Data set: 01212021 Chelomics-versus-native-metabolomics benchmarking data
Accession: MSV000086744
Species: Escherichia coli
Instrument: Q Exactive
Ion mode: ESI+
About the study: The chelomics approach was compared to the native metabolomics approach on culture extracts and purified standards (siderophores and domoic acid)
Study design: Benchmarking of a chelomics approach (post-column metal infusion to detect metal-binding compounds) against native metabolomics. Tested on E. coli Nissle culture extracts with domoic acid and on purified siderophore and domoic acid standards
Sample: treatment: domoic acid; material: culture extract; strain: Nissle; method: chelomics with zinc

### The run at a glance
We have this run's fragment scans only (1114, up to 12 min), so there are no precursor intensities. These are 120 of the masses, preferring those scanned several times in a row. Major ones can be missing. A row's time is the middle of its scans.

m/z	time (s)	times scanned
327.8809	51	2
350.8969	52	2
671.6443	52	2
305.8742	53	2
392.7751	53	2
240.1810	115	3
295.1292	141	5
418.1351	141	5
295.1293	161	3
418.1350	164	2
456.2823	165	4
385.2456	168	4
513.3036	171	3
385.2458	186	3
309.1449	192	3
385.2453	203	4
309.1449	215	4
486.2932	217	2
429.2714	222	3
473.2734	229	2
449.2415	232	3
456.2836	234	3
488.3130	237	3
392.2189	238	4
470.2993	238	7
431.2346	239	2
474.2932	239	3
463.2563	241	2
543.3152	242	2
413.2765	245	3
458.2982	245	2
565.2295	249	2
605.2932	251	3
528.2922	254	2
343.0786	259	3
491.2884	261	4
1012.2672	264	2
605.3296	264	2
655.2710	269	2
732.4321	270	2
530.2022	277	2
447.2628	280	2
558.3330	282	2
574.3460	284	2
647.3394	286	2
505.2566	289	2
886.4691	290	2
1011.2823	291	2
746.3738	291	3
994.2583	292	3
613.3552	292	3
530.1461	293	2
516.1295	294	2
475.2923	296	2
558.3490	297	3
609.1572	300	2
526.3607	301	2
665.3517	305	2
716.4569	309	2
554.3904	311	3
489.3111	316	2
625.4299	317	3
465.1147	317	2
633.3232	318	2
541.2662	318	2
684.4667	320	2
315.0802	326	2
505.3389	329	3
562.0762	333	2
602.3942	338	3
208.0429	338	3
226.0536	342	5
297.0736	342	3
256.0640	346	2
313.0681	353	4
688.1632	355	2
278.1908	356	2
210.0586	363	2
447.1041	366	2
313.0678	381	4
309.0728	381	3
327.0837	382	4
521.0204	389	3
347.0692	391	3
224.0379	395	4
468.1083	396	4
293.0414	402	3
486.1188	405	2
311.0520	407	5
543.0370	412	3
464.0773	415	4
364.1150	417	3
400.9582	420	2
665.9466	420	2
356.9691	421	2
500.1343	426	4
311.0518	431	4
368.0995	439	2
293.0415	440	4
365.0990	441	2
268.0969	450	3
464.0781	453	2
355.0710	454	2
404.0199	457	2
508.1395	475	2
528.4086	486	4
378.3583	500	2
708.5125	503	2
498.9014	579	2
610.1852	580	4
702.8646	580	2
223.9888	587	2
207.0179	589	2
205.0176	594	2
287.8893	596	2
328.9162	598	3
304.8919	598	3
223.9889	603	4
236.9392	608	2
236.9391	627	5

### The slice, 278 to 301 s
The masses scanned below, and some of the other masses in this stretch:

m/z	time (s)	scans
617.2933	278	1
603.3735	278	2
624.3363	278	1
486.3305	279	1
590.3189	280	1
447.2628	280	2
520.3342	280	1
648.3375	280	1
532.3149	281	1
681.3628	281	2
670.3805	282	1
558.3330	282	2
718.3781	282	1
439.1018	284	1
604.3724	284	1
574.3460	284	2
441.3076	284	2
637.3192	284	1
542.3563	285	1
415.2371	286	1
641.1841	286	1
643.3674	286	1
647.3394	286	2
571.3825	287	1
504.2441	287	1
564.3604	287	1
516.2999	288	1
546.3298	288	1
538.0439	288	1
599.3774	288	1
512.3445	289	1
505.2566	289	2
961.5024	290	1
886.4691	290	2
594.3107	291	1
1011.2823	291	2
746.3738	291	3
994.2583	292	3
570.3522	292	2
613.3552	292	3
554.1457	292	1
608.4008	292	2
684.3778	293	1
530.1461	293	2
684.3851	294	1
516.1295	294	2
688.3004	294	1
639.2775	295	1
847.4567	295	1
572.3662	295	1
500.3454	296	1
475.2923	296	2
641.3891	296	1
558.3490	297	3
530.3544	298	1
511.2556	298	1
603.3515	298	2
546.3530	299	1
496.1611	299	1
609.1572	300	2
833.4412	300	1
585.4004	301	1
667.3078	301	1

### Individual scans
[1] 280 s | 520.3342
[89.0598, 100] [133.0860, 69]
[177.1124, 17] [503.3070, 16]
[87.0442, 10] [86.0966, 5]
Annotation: Composition C22H50NO12+; not identified further. Class: Organooxygen compounds.
Peak formulas, by exact mass: 87.0442: C4H7O2+; 89.0598: C4H9O2+; 133.0860: C6H13O3+; 177.1124: C8H17O4+; 503.3070: C22H47O12+

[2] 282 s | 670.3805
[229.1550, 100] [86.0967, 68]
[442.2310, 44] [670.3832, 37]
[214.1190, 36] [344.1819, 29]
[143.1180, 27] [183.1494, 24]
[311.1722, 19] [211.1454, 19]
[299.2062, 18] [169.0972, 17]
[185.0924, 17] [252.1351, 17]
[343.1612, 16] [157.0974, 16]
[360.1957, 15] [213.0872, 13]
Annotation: Low-mass fragments fit 169.0972 C8H13N2O2+, 157.0974 C7H13N2O2+, 143.1180 C7H15N2O+, 86.0967 C5H12N+. No confident formula. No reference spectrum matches.

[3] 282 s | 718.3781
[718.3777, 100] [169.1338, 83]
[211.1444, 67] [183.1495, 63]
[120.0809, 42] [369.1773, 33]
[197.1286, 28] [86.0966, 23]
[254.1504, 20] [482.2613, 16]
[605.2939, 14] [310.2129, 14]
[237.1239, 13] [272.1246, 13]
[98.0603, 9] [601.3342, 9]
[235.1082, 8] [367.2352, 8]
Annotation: C34H52N7O10+; most likely C34H51N7O10 as [M+H]+. No structure assigned. Class: Polypeptides.
Chance of each structure for C34H51N7O10 [M+H]+: CC(C)CC(N)C(=O)N1CCCC1C(=O)NC(C(=O)NCC(=O)NC(CC(=O)O)C(=O)NC(Cc1ccccc1)C(=O)NC(C)C(=O)O)C(C)C (in silico) (13%); something else (87%)
Peak formulas, by exact mass: 86.0966: C5H12N+; 98.0603: C5H8NO+; 120.0809: C8H10N+; 169.1338: C9H17N2O+; 183.1495: C10H19N2O+; 197.1286: C10H17N2O2+; 211.1444: C11H19N2O2+; 235.1082: C12H15N2O3+; 237.1239: C12H17N2O3+; 254.1504: C12H20N3O3+; 272.1246: C11H18N3O5+; 310.2129: C16H28N3O3+; 367.2352: C18H31N4O4+; 482.2613: C22H36N5O7+; 601.3342: C30H45N6O7+; 605.2939: C28H41N6O9+; 718.3777: C34H52N7O10+ (precursor)

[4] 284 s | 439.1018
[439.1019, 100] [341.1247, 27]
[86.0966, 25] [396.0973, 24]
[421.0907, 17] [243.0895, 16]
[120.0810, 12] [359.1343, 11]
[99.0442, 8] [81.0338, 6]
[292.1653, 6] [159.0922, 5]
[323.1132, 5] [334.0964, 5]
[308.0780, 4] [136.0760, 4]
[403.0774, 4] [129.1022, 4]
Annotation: C17H20N4O8P+; most likely C17H19N4O8P as [M+H]+. No structure assigned.
Chance of each structure: Cc1cc2nc3c(O)nc(=O)nc-3n(CC(O)C(O)C3COP(=O)(O)O3)c2cc1C as [M+H]+ (16%); flavin mononucleotide, Cc1cc2nc3c(O)nc(=O)nc-3n(CC(O)C(O)C(O)COP(=O)(O)O)c2cc1C as [M+H-H2O]+ (4%); something else (80%)
Peak formulas, by exact mass: 81.0338: C5H5O+; 86.0966: C5H12N+; 99.0442: C5H7O2+; 120.0810: C8H10N+; 129.1022: C6H13N2O+; 136.0760: C8H10NO+; 159.0922: C10H11N2+; 243.0895: C10H16N2O3P+; 334.0964: C15H17N3O4P+; 341.1247: C17H17N4O4+; 359.1343: C17H19N4O5+; 396.0973: C16H19N3O7P+; 421.0907: C17H18N4O7P+; 439.1019: C17H20N4O8P+ (precursor)

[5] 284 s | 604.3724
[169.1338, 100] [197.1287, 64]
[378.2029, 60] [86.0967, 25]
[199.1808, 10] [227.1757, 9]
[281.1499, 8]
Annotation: C31H50N5O7+; most likely C31H49N5O7 as [M+H]+. No structure assigned.
Peak formulas, by exact mass: 86.0967: C5H12N+; 169.1338: C9H17N2O+; 197.1287: C10H17N2O2+; 199.1808: C11H23N2O+; 227.1757: C12H23N2O2+; 281.1499: C14H21N2O4+; 378.2029: C19H28N3O5+

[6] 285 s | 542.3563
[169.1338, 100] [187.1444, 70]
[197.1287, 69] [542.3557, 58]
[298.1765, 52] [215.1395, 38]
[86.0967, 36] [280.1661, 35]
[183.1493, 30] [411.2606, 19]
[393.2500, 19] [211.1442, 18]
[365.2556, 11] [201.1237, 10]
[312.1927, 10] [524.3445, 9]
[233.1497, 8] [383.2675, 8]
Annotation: C26H48N5O7+; most likely C26H47N5O7 as [M+H]+. No structure assigned.
Peak formulas, by exact mass: 86.0967: C5H12N+; 169.1338: C9H17N2O+; 183.1493: C10H19N2O+; 187.1444: C9H19N2O2+; 197.1287: C10H17N2O2+; 201.1237: C9H17N2O3+; 211.1442: C11H19N2O2+; 215.1395: C10H19N2O3+; 233.1497: C10H21N2O4+; 280.1661: C14H22N3O3+; 298.1765: C14H24N3O4+; 312.1927: C15H26N3O4+; 365.2556: C19H33N4O3+; 393.2500: C20H33N4O4+; 411.2606: C20H35N4O5+; 524.3445: C26H46N5O6+; 542.3557: C26H48N5O7+ (precursor)

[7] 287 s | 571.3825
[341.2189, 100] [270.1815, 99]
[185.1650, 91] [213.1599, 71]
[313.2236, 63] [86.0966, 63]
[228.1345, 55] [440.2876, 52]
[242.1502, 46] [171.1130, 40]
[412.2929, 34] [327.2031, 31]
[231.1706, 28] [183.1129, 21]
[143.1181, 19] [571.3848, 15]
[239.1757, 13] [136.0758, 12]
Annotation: C27H51N6O7+; most likely C27H50N6O7 as [M+H]+. No structure assigned.
Peak formulas, by exact mass: 86.0966: C5H12N+; 136.0758: C8H10NO+; 143.1181: C7H15N2O+; 171.1130: C8H15N2O2+; 183.1129: C9H15N2O2+; 185.1650: C10H21N2O+; 213.1599: C11H21N2O2+; 228.1345: C10H18N3O3+; 231.1706: C11H23N2O3+; 239.1757: C13H23N2O2+; 242.1502: C11H20N3O3+; 270.1815: C13H24N3O3+; 313.2236: C15H29N4O3+; 327.2031: C15H27N4O4+; 341.2189: C16H29N4O4+; 412.2929: C20H38N5O4+; 440.2876: C21H38N5O5+; 571.3848: C27H51N6O7+ (precursor)

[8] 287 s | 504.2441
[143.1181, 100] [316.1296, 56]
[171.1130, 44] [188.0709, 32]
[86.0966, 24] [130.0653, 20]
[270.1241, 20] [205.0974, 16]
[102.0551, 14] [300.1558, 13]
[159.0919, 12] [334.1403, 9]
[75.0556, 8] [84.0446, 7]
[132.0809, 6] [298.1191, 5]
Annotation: C24H34N5O7+; most likely C24H33N5O7 as [M+H]+. No structure assigned. Class: Polypeptides.
Chance of each structure for C24H33N5O7 [M+H]+: CC(C)CC(NC(=O)CN)C(=O)NC(CCC(=O)O)C(=O)NC(Cc1c[nH]c2ccccc12)C(=O)O (in silico) (6%); CCC(C)C(NC(=O)CN)C(=O)NC(CCC(=O)O)C(=O)NC(Cc1c[nH]c2ccccc12)C(=O)O (in silico) (4%); something else (90%)
Peak formulas, by exact mass: 75.0556: C2H7N2O+; 84.0446: C4H6NO+; 86.0966: C5H12N+; 102.0551: C4H8NO2+; 130.0653: C9H8N+; 132.0809: C9H10N+; 143.1181: C7H15N2O+; 159.0919: C10H11N2+; 171.1130: C8H15N2O2+; 188.0709: C11H10NO2+; 205.0974: C11H13N2O2+; 270.1241: C15H16N3O2+; 298.1191: C16H16N3O3+; 300.1558: C13H22N3O5+; 316.1296: C16H18N3O4+; 334.1403: C16H20N3O5+

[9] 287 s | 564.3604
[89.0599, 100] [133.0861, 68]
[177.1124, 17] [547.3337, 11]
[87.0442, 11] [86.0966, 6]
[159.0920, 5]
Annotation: Composition C24H54NO13+; not identified further. Class: Organooxygen compounds.
Peak formulas, by exact mass: 87.0442: C4H7O2+; 89.0599: C4H9O2+; 133.0861: C6H13O3+; 177.1124: C8H17O4+; 547.3337: C24H51O13+

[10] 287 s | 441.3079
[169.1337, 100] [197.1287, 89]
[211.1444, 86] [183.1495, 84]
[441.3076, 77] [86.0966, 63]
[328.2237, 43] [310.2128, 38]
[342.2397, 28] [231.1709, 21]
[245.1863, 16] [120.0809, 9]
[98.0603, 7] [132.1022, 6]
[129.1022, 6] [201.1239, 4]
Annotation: C22H41N4O5+; most likely C22H40N4O5 as [M+H]+. No structure assigned.
Peak formulas, by exact mass: 86.0966: C5H12N+; 98.0603: C5H8NO+; 120.0809: C8H10N+; 129.1022: C6H13N2O+; 132.1022: C6H14NO2+; 169.1337: C9H17N2O+; 183.1495: C10H19N2O+; 197.1287: C10H17N2O2+; 201.1239: C9H17N2O3+; 211.1444: C11H19N2O2+; 231.1709: C11H23N2O3+; 245.1863: C12H25N2O3+; 310.2128: C16H28N3O3+; 328.2237: C16H30N3O4+; 342.2397: C17H32N3O4+; 441.3076: C22H41N4O5+ (precursor)

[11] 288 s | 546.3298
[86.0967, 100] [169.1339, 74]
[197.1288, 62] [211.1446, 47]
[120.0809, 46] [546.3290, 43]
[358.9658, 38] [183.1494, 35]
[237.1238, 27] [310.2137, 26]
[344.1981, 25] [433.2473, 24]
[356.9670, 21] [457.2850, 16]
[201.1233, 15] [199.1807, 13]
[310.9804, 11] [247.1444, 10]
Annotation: C28H44N5O6+; most likely C28H43N5O6 as [M+H]+. No structure assigned. Class: Polypeptides.
Peak formulas, by exact mass: 86.0967: C5H12N+; 120.0809: C8H10N+; 169.1339: C9H17N2O+; 183.1494: C10H19N2O+; 197.1288: C10H17N2O2+; 199.1807: C11H23N2O+; 201.1233: C9H17N2O3+; 211.1446: C11H19N2O2+; 237.1238: C12H17N2O3+; 247.1444: C14H19N2O2+; 310.2137: C16H28N3O3+; 344.1981: C19H26N3O3+; 457.2850: C28H35N5O+•; 546.3290: C28H44N5O6+ (precursor)

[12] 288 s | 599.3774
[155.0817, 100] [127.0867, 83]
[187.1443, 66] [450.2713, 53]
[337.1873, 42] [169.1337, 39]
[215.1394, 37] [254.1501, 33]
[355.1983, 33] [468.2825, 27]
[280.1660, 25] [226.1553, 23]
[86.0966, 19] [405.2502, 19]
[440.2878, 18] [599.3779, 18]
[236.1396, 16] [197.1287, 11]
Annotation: C28H51N6O8+; most likely C28H50N6O8 as [M+H]+. No structure assigned. Class: Polypeptides.
Peak formulas, by exact mass: 86.0966: C5H12N+; 127.0867: C6H11N2O+; 155.0817: C7H11N2O2+; 169.1337: C9H17N2O+; 187.1443: C9H19N2O2+; 197.1287: C10H17N2O2+; 215.1394: C10H19N2O3+; 226.1553: C11H20N3O2+; 236.1396: C12H18N3O2+; 254.1501: C12H20N3O3+; 280.1660: C14H22N3O3+; 355.1983: C16H27N4O5+; 440.2878: C21H38N5O5+; 450.2713: C22H36N5O5+; 468.2825: C22H38N5O6+; 599.3779: C28H51N6O8+ (precursor)

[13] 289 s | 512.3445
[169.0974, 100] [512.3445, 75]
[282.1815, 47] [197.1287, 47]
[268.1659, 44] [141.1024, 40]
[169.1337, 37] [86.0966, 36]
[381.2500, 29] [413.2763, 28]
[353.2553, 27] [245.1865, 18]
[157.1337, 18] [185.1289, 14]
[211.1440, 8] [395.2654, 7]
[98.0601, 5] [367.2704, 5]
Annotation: C25H46N5O6+; most likely C25H45N5O6 as [M+H]+. No structure assigned. Class: Polypeptides.
Peak formulas, by exact mass: 86.0966: C5H12N+; 98.0601: C5H8NO+; 141.1024: C7H13N2O+; 157.1337: C8H17N2O+; 169.0974: C8H13N2O2+; 169.1337: C9H17N2O+; 185.1289: C9H17N2O2+; 197.1287: C10H17N2O2+; 211.1440: C11H19N2O2+; 245.1865: C12H25N2O3+; 268.1659: C13H22N3O3+; 282.1815: C14H24N3O3+; 353.2553: C18H33N4O3+; 367.2704: C19H35N4O3+; 381.2500: C19H33N4O4+; 395.2654: C20H35N4O4+; 413.2763: C20H37N4O5+; 512.3445: C25H46N5O6+ (precursor)

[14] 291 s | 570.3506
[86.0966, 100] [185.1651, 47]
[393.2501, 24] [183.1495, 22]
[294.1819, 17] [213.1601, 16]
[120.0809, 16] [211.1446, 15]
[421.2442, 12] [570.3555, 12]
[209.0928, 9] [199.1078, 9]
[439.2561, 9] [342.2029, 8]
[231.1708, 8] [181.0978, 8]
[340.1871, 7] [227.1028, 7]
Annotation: Low-mass fragments fit 120.0809 C8H10N+, 86.0966 C5H12N+. No confident formula. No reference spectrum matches.

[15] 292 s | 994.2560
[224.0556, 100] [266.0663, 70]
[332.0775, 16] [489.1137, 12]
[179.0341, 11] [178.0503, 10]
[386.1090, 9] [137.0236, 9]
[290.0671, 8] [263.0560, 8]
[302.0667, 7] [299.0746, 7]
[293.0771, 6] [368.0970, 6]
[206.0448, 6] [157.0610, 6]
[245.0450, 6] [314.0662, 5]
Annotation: [M+H]+ of C42H47N3O25; a weak lead is diglucosyl-enterobactin, O=C(NC1COC(=O)C(NC(=O)c2cc(C3OC(CO)C(O)C(O)C3O)cc(O)c2O)COC(=O)C(NC(=O)c2cc(C3OC(CO)C(O)C(O)C3O)cc(O)c2O)COC1=O)c1cccc(O)c1O or something close to it.
Chance of each structure for C42H47N3O25 [M+H]+: diglucosyl-enterobactin, O=C(NC1COC(=O)C(NC(=O)c2cc(C3OC(CO)C(O)C(O)C3O)cc(O)c2O)COC(=O)C(NC(=O)c2cc(C3OC(CO)C(O)C(O)C3O)cc(O)c2O)COC1=O)c1cccc(O)c1O (21%); something else (79%)
Peak formulas, by exact mass: 137.0236: C7H5O3+; 157.0610: C6H9N2O3+; 178.0503: C9H8NO3+; 179.0341: C9H7O4+; 206.0448: C10H8NO4+; 224.0556: C10H10NO5+; 245.0450: C13H9O5+; 263.0560: C13H11O6+; 266.0663: C12H12NO6+; 290.0671: C14H12NO6+; 293.0771: C13H13N2O6+; 302.0667: C15H12NO6+; 314.0662: C16H12NO6+; 332.0775: C16H14NO7+; 368.0970: C16H18NO9+; 386.1090: C16H20NO10+

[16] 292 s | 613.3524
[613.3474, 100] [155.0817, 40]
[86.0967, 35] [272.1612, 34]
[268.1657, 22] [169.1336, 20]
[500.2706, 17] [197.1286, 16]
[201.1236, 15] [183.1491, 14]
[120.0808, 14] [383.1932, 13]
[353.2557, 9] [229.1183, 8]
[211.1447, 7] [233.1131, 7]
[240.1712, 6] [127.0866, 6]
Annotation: Low-mass fragments fit 169.1336 C9H17N2O+, 155.0817 C7H11N2O2+, 127.0866 C6H11N2O+, 120.0808 C8H10N+, 86.0967 C5H12N+. No confident formula. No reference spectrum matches.

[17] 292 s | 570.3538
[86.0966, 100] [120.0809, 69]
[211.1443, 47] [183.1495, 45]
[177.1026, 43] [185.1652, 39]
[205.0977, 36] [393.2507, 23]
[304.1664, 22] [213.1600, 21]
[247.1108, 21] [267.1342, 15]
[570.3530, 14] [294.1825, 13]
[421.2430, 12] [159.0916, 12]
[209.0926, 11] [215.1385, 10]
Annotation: Low-mass fragments fit 159.0916 C10H11N2+, 120.0809 C8H10N+, 86.0966 C5H12N+. Ranked ion formulas (unconfirmed): C32H48N3O6+, score 0.17. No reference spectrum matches.

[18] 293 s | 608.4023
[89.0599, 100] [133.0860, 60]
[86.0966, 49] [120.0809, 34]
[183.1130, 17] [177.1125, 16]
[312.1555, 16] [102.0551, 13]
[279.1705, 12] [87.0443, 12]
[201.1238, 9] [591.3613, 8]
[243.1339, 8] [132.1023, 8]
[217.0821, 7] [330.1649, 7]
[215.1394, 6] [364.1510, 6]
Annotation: Low-mass fragments fit 133.0860 C6H13O3+, 132.1023 C6H14NO2+, 120.0809 C8H10N+, 102.0551 C4H8NO2+, 89.0599 C4H9O2+, 87.0443 C4H7O2+, 86.0966 C5H12N+. No confident formula. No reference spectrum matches.

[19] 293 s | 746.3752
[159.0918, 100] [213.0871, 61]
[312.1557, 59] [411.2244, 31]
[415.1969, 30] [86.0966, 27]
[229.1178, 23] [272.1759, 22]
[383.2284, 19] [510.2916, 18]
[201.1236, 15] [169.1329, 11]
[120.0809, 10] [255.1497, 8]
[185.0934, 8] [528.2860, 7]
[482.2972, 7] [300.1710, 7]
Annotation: Low-mass fragments fit 159.0918 C10H11N2+, 120.0809 C8H10N+, 86.0966 C5H12N+. Ranked ion formulas (unconfirmed): C33H57N5O12P+, score 0.10. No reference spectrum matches.

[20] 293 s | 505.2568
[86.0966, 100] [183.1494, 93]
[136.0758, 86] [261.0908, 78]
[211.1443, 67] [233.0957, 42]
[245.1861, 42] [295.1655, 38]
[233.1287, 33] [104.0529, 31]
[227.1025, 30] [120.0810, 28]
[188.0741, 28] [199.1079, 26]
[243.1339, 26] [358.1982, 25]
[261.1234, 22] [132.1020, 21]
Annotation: Low-mass fragments fit 136.0758 C8H10NO+, 132.1020 C6H14NO2+, 120.0810 C8H10N+, 86.0966 C5H12N+. No confident formula. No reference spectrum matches.

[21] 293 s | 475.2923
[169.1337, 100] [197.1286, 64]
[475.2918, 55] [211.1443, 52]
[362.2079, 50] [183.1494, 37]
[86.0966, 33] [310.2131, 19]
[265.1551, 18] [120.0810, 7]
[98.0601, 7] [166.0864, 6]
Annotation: C25H39N4O5+; most likely C25H38N4O5 as [M+H]+. No structure assigned.
Chance of each structure for C25H38N4O5 [M+H]+: CC(C)CC(N)C(=O)N1CCCC1C(=O)NC(C(=O)NC(Cc1ccccc1)C(=O)O)C(C)C (in silico) (9%); CCC(C)C(N)C(=O)N1CCCC1C(=O)NC(C(=O)NC(Cc1ccccc1)C(=O)O)C(C)C (in silico) (8%); something else (83%)
Peak formulas, by exact mass: 86.0966: C5H12N+; 98.0601: C5H8NO+; 120.0810: C8H10N+; 166.0864: C9H12NO2+; 169.1337: C9H17N2O+; 183.1494: C10H19N2O+; 197.1286: C10H17N2O2+; 211.1443: C11H19N2O2+; 265.1551: C14H21N2O3+; 310.2131: C16H28N3O3+; 362.2079: C19H28N3O4+; 475.2918: C25H39N4O5+ (precursor)

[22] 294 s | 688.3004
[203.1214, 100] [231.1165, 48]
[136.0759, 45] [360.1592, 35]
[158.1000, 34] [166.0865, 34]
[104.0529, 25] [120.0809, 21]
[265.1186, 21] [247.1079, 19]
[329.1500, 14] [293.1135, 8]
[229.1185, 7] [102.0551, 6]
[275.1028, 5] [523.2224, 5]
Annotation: C33H46N5O9S+; most likely C33H45N5O9S as [M+H]+. No structure assigned. Class: Carboxylic acids and derivatives.
Chance of each structure for C33H45N5O9S [M+H]+: CSCCC(N)C(=O)NC(C(=O)NC(CCC(=O)O)C(=O)NC(Cc1ccc(O)cc1)C(=O)NC(Cc1ccccc1)C(=O)O)C(C)C (in silico) (17%); something else (83%)
Peak formulas, by exact mass: 102.0551: C4H8NO2+; 104.0529: C4H10NS+; 120.0809: C8H10N+; 136.0759: C8H10NO+; 158.1000: C8H16NS+; 166.0865: C9H12NO2+; 203.1214: C9H19N2OS+; 229.1185: C10H17N2O4+; 247.1079: C13H15N2O3+; 265.1186: C13H17N2O4+; 293.1135: C14H17N2O5+

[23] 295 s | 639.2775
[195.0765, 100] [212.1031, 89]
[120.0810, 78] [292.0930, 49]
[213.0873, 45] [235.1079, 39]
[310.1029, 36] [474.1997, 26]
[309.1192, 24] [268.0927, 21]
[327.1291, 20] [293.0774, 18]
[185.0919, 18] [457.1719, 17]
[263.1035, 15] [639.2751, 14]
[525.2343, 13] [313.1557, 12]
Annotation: C31H39N6O9+; most likely C31H38N6O9 as [M+H]+. No structure assigned. Class: Peptidomimetics.
Chance of each structure for C31H38N6O9 [M+H]+: NC(=O)CC(N)C(=O)N1CCCC1C(=O)NC(CC(=O)O)C(=O)NC(Cc1ccccc1)C(=O)NC(Cc1ccccc1)C(=O)O (in silico) (16%); something else (84%)
Peak formulas, by exact mass: 120.0810: C8H10N+; 185.0919: C8H13N2O3+; 195.0765: C9H11N2O3+; 212.1031: C9H14N3O3+; 213.0873: C9H13N2O4+; 235.1079: C12H15N2O3+; 268.0927: C11H14N3O5+; 292.0930: C13H14N3O5+; 310.1029: C13H16N3O6+; 313.1557: C18H21N2O3+; 327.1291: C13H19N4O6+; 457.1719: C22H25N4O7+; 474.1997: C22H28N5O7+; 525.2343: C27H33N4O7+; 639.2751: C31H39N6O9+ (precursor)

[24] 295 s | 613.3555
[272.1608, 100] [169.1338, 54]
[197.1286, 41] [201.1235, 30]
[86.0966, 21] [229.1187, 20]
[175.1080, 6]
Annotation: C28H49N6O9+; most likely C28H48N6O9 as [M+H]+. No structure assigned. Class: Polypeptides.
Peak formulas, by exact mass: 86.0966: C5H12N+; 169.1338: C9H17N2O+; 175.1080: C7H15N2O3+; 197.1286: C10H17N2O2+; 201.1235: C9H17N2O3+; 229.1187: C10H17N2O4+; 272.1608: C12H22N3O4+

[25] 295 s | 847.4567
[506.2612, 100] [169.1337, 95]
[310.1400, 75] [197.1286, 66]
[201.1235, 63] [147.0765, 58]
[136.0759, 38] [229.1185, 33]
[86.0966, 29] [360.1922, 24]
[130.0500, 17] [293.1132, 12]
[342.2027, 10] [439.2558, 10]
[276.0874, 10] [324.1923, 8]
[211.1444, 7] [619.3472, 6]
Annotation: C40H63N8O12+; most likely C40H62N8O12 as [M+H]+. No structure assigned. Class: Polypeptides.
Peak formulas, by exact mass: 86.0966: C5H12N+; 130.0500: C5H8NO3+; 136.0759: C8H10NO+; 147.0765: C5H11N2O3+; 169.1337: C9H17N2O+; 197.1286: C10H17N2O2+; 201.1235: C9H17N2O3+; 211.1444: C11H19N2O2+; 229.1185: C10H17N2O4+; 293.1132: C14H17N2O5+; 310.1400: C14H20N3O5+

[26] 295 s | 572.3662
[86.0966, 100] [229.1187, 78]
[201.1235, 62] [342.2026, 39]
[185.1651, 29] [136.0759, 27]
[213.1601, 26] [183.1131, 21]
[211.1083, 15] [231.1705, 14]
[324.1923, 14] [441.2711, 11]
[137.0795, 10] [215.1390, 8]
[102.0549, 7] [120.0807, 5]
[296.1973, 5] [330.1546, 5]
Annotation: C27H50N5O8+; most likely C27H49N5O8 as [M+H]+. No structure assigned. Class: Carboxylic acids and derivatives.
Peak formulas, by exact mass: 86.0966: C5H12N+; 102.0549: C4H8NO2+; 120.0807: C8H10N+; 136.0759: C8H10NO+; 183.1131: C9H15N2O2+; 185.1651: C10H21N2O+; 201.1235: C9H17N2O3+; 211.1083: C10H15N2O3+; 213.1601: C11H21N2O2+; 215.1390: C10H19N2O3+; 229.1187: C10H17N2O4+; 231.1705: C11H23N2O3+; 296.1973: C15H26N3O3+; 324.1923: C16H26N3O4+; 330.1546: C15H24NO7+; 342.2026: C16H28N3O5+; 441.2711: C21H37N4O6+

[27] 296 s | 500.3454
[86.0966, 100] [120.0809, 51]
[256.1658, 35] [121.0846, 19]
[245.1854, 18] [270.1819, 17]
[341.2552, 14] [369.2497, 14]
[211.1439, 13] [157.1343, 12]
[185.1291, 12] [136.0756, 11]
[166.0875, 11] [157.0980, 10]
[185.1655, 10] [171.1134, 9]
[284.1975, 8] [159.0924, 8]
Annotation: C24H46N5O6+; most likely C24H45N5O6 as [M+H]+. No structure assigned.
Peak formulas, by exact mass: 86.0966: C5H12N+; 120.0809: C8H10N+; 136.0756: C8H10NO+; 157.0980: C7H13N2O2+; 157.1343: C8H17N2O+; 159.0924: C10H11N2+; 166.0875: C9H12NO2+; 171.1134: C8H15N2O2+; 185.1291: C9H17N2O2+; 185.1655: C10H21N2O+; 211.1439: C11H19N2O2+; 256.1658: C12H22N3O3+; 270.1819: C13H24N3O3+; 284.1975: C14H26N3O3+; 341.2552: C17H33N4O3+; 369.2497: C18H33N4O4+

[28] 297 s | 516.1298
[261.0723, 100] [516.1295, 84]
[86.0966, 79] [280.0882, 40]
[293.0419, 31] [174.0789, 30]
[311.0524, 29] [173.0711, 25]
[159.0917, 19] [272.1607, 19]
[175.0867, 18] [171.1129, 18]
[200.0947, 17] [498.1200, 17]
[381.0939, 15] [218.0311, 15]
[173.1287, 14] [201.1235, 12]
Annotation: Losses from the precursor: H2O to 498.1200. Low-mass fragments fit 173.1287 C8H17N2O2+, 171.1129 C8H15N2O2+, 159.0917 C10H11N2+, 86.0966 C5H12N+. Ranked ion formulas (unconfirmed): C21H22N7O7S+, score 0.20. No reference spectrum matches.

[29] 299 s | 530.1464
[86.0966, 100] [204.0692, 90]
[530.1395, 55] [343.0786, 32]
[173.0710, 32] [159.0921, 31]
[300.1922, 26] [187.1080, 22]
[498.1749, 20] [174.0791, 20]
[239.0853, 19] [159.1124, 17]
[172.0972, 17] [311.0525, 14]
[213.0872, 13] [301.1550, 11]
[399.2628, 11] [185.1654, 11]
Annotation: Low-mass fragments fit 172.0972 C8H14NO3+, 159.0921 C10H11N2+, 86.0966 C5H12N+. No confident formula. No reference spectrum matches.

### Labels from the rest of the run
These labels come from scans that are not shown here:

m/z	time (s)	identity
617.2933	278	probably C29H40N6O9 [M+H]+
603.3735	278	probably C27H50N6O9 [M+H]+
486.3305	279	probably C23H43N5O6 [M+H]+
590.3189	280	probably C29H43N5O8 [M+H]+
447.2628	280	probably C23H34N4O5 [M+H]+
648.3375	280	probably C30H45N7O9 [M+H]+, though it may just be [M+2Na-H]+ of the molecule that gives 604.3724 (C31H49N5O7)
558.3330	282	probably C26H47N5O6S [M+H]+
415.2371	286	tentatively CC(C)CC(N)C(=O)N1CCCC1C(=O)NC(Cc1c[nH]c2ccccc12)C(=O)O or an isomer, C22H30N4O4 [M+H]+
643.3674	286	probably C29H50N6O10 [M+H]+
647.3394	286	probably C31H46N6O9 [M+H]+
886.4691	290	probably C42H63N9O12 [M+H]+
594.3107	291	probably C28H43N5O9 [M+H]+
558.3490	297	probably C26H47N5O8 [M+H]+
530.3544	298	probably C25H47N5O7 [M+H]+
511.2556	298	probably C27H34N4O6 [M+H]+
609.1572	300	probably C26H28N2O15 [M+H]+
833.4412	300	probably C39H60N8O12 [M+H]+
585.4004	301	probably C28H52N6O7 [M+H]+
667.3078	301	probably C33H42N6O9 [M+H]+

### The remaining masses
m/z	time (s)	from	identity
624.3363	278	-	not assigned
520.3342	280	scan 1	C22H50NO12+
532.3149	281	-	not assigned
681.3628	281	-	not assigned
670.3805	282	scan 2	not assigned
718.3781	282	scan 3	probably C34H51N7O10 [M+H]+
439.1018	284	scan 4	probably C17H19N4O8P [M+H]+
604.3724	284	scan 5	probably C31H49N5O7 [M+H]+
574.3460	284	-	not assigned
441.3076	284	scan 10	probably C22H40N4O5 [M+H]+
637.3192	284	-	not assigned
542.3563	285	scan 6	probably C26H47N5O7 [M+H]+
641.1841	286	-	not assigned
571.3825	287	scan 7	probably C27H50N6O7 [M+H]+
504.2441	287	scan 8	probably C24H33N5O7 [M+H]+
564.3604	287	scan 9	C24H54NO13+
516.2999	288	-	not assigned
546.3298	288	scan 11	probably C28H43N5O6 [M+H]+
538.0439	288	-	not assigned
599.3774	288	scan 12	probably C28H50N6O8 [M+H]+
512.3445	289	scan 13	probably C25H45N5O6 [M+H]+
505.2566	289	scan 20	not assigned
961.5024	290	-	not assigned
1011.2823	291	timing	probably [M+NH4]+ of the molecule that gives 994.2583 (tentatively diglucosyl-enterobactin or an isomer)
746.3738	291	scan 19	not assigned
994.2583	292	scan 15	tentatively diglucosyl-enterobactin or an isomer, C42H47N3O25 [M+H]+
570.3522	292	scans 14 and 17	not assigned
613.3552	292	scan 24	probably C28H48N6O9 [M+H]+
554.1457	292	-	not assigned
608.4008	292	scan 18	not assigned
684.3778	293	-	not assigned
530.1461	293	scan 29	not assigned
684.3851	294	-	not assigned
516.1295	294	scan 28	not assigned
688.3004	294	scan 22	probably C33H45N5O9S [M+H]+
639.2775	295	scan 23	probably C31H38N6O9 [M+H]+
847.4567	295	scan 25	probably C40H62N8O12 [M+H]+
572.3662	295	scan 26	probably C27H49N5O8 [M+H]+
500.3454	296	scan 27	probably C24H45N5O6 [M+H]+
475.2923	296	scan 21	probably C25H38N4O5 [M+H]+
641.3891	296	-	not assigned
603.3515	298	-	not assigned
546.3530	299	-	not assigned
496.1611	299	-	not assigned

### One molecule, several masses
- At 292 s, 2 masses probably come from one molecule, tentatively diglucosyl-enterobactin or an isomer (C42H47N3O25): 994.2583 [M+H]+ and 1011.2823 [M+NH4]+.